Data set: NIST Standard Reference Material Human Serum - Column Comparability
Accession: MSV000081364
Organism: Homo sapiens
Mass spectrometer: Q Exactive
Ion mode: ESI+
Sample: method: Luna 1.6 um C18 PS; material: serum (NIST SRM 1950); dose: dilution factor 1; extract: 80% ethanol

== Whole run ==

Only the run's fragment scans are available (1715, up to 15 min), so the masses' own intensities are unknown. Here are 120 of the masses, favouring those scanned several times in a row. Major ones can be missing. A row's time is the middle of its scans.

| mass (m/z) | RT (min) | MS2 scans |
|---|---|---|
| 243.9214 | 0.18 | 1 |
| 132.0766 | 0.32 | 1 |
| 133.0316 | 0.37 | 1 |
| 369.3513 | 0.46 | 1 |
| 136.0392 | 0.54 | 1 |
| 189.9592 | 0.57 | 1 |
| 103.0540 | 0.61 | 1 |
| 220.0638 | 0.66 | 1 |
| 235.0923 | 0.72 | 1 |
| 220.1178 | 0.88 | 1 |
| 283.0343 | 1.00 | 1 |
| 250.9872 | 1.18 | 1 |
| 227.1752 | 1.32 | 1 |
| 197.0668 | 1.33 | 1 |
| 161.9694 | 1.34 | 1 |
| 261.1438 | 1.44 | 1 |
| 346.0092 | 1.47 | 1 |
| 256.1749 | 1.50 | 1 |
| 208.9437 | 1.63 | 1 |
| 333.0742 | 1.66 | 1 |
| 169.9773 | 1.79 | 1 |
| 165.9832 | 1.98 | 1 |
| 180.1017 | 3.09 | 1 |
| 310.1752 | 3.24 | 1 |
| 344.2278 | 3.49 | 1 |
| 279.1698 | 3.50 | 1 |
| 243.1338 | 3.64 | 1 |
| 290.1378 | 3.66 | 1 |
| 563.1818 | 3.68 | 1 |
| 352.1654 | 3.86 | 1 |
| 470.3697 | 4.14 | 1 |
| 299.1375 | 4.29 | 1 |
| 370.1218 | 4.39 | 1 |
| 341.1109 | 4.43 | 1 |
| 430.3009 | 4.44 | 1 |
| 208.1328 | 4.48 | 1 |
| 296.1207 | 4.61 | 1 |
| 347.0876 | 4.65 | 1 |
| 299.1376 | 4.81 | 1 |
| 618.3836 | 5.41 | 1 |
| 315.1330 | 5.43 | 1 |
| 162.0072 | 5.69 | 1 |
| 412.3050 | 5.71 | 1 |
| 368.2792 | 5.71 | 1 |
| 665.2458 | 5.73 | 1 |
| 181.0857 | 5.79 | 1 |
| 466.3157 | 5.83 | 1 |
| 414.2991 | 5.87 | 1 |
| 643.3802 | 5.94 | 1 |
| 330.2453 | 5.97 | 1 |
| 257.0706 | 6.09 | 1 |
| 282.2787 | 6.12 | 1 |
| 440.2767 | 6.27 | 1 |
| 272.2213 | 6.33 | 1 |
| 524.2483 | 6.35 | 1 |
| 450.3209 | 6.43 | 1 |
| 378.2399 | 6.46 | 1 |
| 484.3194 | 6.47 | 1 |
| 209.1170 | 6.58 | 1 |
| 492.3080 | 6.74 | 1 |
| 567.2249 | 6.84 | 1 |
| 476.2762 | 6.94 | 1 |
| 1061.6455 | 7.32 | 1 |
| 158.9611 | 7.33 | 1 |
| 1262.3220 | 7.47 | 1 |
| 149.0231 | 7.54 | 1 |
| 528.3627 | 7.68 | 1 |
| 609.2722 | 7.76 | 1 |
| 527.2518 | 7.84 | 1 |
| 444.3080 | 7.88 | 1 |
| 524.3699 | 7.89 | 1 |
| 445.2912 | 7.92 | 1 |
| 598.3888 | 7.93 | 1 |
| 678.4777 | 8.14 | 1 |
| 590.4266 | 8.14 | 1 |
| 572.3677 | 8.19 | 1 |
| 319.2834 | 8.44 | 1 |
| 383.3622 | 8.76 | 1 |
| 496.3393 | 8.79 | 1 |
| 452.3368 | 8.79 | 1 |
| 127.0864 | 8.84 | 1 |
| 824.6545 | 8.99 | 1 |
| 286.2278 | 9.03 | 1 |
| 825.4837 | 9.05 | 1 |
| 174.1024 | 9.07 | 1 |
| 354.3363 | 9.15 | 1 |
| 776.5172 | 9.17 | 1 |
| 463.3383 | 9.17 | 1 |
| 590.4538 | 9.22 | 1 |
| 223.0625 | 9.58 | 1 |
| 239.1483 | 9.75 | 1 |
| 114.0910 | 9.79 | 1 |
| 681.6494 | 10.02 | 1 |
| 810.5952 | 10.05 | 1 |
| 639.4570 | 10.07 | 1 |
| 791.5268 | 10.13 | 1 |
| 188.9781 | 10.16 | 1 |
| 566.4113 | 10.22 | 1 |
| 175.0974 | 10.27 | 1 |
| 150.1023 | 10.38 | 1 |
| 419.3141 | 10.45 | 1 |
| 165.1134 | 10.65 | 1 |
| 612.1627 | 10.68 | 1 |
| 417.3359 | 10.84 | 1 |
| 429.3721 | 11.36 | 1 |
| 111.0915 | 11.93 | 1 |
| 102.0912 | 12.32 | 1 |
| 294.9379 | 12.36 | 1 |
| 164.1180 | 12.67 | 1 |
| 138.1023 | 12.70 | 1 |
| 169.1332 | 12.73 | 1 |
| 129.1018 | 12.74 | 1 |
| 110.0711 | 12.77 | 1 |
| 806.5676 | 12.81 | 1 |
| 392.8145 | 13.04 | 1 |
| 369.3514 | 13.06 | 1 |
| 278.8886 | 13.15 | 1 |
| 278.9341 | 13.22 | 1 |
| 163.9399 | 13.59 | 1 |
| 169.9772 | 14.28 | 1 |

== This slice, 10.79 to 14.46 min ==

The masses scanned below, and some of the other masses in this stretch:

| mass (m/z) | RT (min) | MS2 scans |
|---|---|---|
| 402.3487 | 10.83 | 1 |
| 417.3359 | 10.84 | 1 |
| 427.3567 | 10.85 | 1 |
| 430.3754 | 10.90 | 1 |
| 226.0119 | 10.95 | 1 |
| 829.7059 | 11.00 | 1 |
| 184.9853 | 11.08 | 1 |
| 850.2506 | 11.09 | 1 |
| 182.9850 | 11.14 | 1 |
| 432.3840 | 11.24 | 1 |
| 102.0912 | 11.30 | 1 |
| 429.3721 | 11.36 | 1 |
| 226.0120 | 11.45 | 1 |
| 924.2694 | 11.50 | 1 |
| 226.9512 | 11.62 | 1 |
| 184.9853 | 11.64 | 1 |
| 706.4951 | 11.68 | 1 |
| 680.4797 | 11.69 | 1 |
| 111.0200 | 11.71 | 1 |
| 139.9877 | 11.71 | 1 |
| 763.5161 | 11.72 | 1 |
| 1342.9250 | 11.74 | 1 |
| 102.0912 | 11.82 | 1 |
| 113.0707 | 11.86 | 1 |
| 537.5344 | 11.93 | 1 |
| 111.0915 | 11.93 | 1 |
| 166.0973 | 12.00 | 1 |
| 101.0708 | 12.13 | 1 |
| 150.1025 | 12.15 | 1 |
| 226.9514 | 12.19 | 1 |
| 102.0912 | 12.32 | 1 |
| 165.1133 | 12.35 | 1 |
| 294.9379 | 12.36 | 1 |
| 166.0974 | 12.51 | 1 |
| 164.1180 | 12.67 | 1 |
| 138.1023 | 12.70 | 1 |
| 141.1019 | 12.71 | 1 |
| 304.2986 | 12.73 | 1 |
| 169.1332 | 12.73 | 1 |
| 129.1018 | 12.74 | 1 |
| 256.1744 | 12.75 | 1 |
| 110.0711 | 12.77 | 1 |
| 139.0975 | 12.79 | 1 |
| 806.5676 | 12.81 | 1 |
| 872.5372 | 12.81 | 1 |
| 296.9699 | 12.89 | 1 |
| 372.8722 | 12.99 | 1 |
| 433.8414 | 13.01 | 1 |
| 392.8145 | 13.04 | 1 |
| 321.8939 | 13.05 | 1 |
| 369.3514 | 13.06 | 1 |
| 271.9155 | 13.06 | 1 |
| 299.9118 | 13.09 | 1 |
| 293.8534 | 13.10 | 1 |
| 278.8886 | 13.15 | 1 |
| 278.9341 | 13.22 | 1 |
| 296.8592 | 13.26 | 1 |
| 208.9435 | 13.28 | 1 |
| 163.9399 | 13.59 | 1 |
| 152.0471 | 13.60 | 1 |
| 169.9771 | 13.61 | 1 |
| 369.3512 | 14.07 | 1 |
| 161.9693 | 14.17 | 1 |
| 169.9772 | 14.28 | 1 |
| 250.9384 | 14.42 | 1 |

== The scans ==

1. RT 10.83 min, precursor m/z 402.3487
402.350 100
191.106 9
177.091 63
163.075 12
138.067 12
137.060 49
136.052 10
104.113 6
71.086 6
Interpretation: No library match. Tentative formulas, best first: C23H49NO2P+ 0.14. Low-mass fragments fit 137.060 C8H9O2+, 71.086 C5H11+.

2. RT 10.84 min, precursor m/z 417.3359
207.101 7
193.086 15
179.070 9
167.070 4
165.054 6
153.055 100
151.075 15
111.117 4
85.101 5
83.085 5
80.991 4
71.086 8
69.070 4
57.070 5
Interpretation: The ion is C27H45O3+. Confidence 1.00.
Peaks:
  57.070: C4H9+
  71.086: C5H11+
  83.085: C6H11+
  85.101: C6H13+
  111.117: C8H15+
  151.075: C9H11O2+
  153.055: C8H9O3+
  165.054: C9H9O3+
  167.070: C9H11O3+
  179.070: C10H11O3+
  193.086: C11H13O3+
  207.101: C12H15O3+

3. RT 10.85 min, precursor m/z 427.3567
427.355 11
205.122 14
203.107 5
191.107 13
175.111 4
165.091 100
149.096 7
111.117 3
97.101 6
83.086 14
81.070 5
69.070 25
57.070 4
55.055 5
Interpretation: The ion is C29H47O2+. Confidence 0.99.
Peaks:
  55.055: C4H7+
  57.070: C4H9+
  69.070: C5H9+
  81.070: C6H9+
  83.086: C6H11+
  97.101: C7H13+
  149.096: C10H13O+
  165.091: C10H13O2+
  191.107: C12H15O2+
  203.107: C13H15O2+
  205.122: C13H17O2+
  427.355: C29H47O2+ precursor

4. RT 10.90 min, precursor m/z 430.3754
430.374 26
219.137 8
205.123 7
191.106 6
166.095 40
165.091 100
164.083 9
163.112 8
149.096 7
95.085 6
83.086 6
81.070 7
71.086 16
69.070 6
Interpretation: Ion formula probably C29H49O2+. The selected precursor is its M+1 isotope peak. Confidence 0.77.

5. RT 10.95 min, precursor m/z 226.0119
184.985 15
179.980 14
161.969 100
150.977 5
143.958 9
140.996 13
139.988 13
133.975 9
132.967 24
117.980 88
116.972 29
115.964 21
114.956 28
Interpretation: Reads as inorganic or metal-containing ion. Confidence 0.80.

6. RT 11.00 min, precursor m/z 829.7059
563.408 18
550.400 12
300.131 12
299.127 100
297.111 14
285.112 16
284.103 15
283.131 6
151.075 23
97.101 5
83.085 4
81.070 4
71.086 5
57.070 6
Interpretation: Ion formula probably C56H93O4+. Confidence 0.70.
Peaks:
  57.070: C4H9+
  71.086: C5H11+
  81.070: C6H9+
  83.085: C6H11+
  97.101: C7H13+
  151.075: C9H11O2+
  283.131: C18H19O3+
  284.103: C17H16O4+•
  285.112: C17H17O4+
  297.111: C18H17O4+
  299.127: C18H19O4+
  550.400: C36H54O4+•
  563.408: C37H55O4+

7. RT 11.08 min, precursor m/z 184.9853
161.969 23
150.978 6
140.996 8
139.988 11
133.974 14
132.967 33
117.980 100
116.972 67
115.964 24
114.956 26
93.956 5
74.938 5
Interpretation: Reads as inorganic or metal-containing ion. Confidence 0.80.

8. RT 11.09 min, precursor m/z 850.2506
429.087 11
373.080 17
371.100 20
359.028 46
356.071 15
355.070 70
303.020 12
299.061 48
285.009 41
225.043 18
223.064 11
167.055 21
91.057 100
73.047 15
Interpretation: Reads as siloxane background ion. Confidence 0.95.

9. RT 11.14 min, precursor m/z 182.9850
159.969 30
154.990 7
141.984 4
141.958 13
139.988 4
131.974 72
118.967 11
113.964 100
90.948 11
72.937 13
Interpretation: Reads as inorganic or metal-containing ion. Confidence 0.80.

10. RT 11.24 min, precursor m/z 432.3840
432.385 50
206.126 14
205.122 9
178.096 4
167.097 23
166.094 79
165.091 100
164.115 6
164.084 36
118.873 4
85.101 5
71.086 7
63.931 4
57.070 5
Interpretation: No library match. No formula scored well. Low-mass fragments fit 71.086 C5H11+, 57.070 C4H9+.

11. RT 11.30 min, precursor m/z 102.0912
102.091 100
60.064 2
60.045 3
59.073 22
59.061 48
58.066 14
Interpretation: The ion is C5H12NO+.

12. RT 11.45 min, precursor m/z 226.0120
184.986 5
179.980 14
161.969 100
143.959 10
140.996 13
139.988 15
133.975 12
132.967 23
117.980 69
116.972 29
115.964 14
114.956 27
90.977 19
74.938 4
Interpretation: Reads as inorganic or metal-containing ion. Confidence 0.80.

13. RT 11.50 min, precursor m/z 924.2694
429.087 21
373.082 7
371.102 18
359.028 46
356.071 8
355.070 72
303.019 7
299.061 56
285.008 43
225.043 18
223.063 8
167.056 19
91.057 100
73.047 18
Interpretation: Reads as siloxane background ion. Confidence 0.95.

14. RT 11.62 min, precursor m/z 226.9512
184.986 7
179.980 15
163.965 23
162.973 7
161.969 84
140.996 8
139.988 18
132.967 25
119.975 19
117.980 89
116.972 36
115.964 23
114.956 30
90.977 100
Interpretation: Reads as salt cluster ion. Confidence 0.80.

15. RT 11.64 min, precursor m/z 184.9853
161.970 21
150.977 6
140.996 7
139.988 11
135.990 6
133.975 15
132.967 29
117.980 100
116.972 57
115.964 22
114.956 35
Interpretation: Reads as inorganic or metal-containing ion. Confidence 0.80.

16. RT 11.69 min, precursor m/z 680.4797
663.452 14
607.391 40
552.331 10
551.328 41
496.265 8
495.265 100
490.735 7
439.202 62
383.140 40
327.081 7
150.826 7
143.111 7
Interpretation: [M+NH4]+ of C42H63O4P, probably Tris(2,4-di-tert-butylphenyl)phosphate, CC(C)(C)c1ccc(OP(=O)(Oc2ccc(C(C)(C)C)cc2C(C)(C)C)Oc2ccc(C(C)(C)C)cc2C(C)(C)C)c(C(C)(C)C)c1. Confidence 0.84.
Peaks:
  383.140: C22H24O4P+
  439.202: C26H32O4P+
  495.265: C30H40O4P+
  551.328: C34H48O4P+
  607.391: C38H56O4P+ (C4H11N lost)
  663.452: C42H64O4P+ (NH3 lost)
Chance of each structure for C42H63O4P [M+NH4]+:
  Tris(2,4-di-tert-butylphenyl)phosphate, CC(C)(C)c1ccc(OP(=O)(Oc2ccc(C(C)(C)C)cc2C(C)(C)C)Oc2ccc(C(C)(C)C)cc2C(C)(C)C)c(C(C)(C)C)c1: 84%
  not listed: 16%

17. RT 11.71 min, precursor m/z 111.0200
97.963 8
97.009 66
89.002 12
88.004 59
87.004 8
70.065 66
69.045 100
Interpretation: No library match. No formula scored well.

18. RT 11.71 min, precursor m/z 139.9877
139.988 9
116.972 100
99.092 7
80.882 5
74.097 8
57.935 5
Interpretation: Reads as inorganic or metal-containing ion. Confidence 0.65.

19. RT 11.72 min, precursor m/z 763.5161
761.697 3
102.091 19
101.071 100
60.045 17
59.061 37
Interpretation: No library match. No formula scored well. Low-mass fragments fit 102.091 C5H12NO+, 101.071 C4H9N2O+, 60.045 C2H6NO+, 59.061 C2H7N2+.

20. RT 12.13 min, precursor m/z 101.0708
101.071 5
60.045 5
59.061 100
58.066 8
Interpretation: C4H9N2O+; most likely C4H8N2O as [M+H]+. No structure assigned. Confidence 0.82.
Peaks:
  58.066: C3H8N+ (HNCO lost)
  59.061: C2H7N2+ (C2H2O lost)
  60.045: C2H6NO+ (C2H3N lost)
  101.071: C4H9N2O+ precursor
Chance of each structure for C4H8N2O [M+H]+:
  N-(1-aminoethylidene)acetamide, CC(=O)N=C(C)N: 10%
  N-(methyliminomethyl)acetamide, CN=CNC(C)=O: 5%
  not listed: 85%

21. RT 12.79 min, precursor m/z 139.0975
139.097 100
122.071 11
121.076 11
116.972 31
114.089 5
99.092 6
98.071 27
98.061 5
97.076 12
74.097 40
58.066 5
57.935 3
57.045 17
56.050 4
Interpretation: The ion is C6H11N4+.

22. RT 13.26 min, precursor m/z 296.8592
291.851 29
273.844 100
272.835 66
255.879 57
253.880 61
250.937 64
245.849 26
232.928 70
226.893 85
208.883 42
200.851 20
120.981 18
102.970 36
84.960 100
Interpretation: Reads as inorganic or metal-containing ion. Confidence 0.80.

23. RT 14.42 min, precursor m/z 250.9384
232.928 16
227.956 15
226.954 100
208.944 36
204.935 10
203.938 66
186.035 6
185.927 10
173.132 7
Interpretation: Reads as inorganic or metal-containing ion. Confidence 0.80.

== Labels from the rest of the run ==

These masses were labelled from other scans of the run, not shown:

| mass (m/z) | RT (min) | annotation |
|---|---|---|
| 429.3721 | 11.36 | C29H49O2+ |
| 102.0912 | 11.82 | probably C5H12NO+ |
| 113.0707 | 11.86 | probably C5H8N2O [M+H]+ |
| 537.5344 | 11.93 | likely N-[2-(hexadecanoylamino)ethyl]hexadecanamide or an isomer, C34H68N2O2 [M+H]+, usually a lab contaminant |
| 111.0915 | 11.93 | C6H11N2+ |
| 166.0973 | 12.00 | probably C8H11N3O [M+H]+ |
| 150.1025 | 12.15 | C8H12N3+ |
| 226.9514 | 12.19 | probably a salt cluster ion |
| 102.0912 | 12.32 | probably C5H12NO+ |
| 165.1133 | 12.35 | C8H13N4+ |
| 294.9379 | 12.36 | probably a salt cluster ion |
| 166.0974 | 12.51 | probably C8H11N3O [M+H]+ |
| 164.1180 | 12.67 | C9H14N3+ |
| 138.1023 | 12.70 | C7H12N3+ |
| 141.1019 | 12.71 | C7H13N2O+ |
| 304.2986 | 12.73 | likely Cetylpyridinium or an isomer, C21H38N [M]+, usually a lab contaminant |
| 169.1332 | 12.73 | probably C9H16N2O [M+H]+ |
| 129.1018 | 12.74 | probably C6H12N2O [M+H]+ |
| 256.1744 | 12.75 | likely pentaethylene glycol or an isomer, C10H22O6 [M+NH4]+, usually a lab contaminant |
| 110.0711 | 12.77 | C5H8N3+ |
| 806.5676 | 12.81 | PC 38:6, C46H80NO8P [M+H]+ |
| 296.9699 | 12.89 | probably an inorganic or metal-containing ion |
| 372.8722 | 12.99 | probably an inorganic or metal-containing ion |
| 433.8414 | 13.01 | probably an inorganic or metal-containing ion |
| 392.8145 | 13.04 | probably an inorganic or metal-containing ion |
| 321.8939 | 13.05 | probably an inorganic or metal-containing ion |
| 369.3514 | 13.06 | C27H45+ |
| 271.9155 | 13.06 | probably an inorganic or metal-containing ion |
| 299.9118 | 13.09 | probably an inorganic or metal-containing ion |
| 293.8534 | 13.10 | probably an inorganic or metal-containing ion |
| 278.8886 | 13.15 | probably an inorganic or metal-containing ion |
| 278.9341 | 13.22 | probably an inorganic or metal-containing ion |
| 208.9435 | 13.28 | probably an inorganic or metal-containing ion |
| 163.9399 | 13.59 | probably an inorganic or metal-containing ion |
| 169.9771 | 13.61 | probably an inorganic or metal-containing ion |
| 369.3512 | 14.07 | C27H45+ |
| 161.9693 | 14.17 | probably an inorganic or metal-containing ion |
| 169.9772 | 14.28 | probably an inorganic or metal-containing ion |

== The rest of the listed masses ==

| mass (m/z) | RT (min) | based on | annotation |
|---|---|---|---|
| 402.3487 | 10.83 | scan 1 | no label |
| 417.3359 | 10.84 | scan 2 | C27H45O3+ |
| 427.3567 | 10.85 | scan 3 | C29H47O2+ |
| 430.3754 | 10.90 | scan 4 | perhaps an isotope peak of C29H49O2+ |
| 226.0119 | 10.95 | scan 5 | probably an inorganic or metal-containing ion |
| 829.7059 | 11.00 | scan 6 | tentatively C56H93O4+ |
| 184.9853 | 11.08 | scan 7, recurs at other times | probably an inorganic or metal-containing ion (perhaps background, or a peak's tail) |
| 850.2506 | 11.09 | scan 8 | probably a siloxane background ion |
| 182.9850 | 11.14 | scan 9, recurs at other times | probably an inorganic or metal-containing ion (perhaps background, or a peak's tail) |
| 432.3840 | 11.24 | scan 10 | no label |
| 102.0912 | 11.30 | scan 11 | probably C5H12NO+ |
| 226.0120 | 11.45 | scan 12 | probably an inorganic or metal-containing ion |
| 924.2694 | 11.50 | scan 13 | probably a siloxane background ion |
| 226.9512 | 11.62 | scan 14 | probably a salt cluster ion |
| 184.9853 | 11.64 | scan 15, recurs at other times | probably an inorganic or metal-containing ion (perhaps background, or a peak's tail) |
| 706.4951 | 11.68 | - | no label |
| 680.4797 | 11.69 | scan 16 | likely Tris(2,4-di-tert-butylphenyl)phosphate, C42H63O4P [M+NH4]+, usually a lab contaminant |
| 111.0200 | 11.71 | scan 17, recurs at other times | no label (perhaps background, or a peak's tail) |
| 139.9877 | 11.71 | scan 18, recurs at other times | probably an inorganic or metal-containing ion (perhaps background, or a peak's tail) |
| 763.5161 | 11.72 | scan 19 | no label |
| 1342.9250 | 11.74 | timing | probably [2M+NH4]+ of the molecule that gives 680.4797 (likely Tris(2,4-di-tert-butylphenyl)phosphate), usually a lab contaminant |
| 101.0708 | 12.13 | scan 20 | probably C4H8N2O [M+H]+ |
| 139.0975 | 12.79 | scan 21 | probably C6H11N4+ |
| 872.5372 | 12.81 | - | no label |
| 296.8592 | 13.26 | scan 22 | probably an inorganic or metal-containing ion |
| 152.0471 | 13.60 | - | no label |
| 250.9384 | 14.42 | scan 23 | probably an inorganic or metal-containing ion |

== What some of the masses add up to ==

- At 11.69 min, 2 masses probably come from one molecule, likely Tris(2,4-di-tert-butylphenyl)phosphate (C42H63O4P), usually a lab contaminant: 680.4797 [M+NH4]+ and 1342.9250 [2M+NH4]+.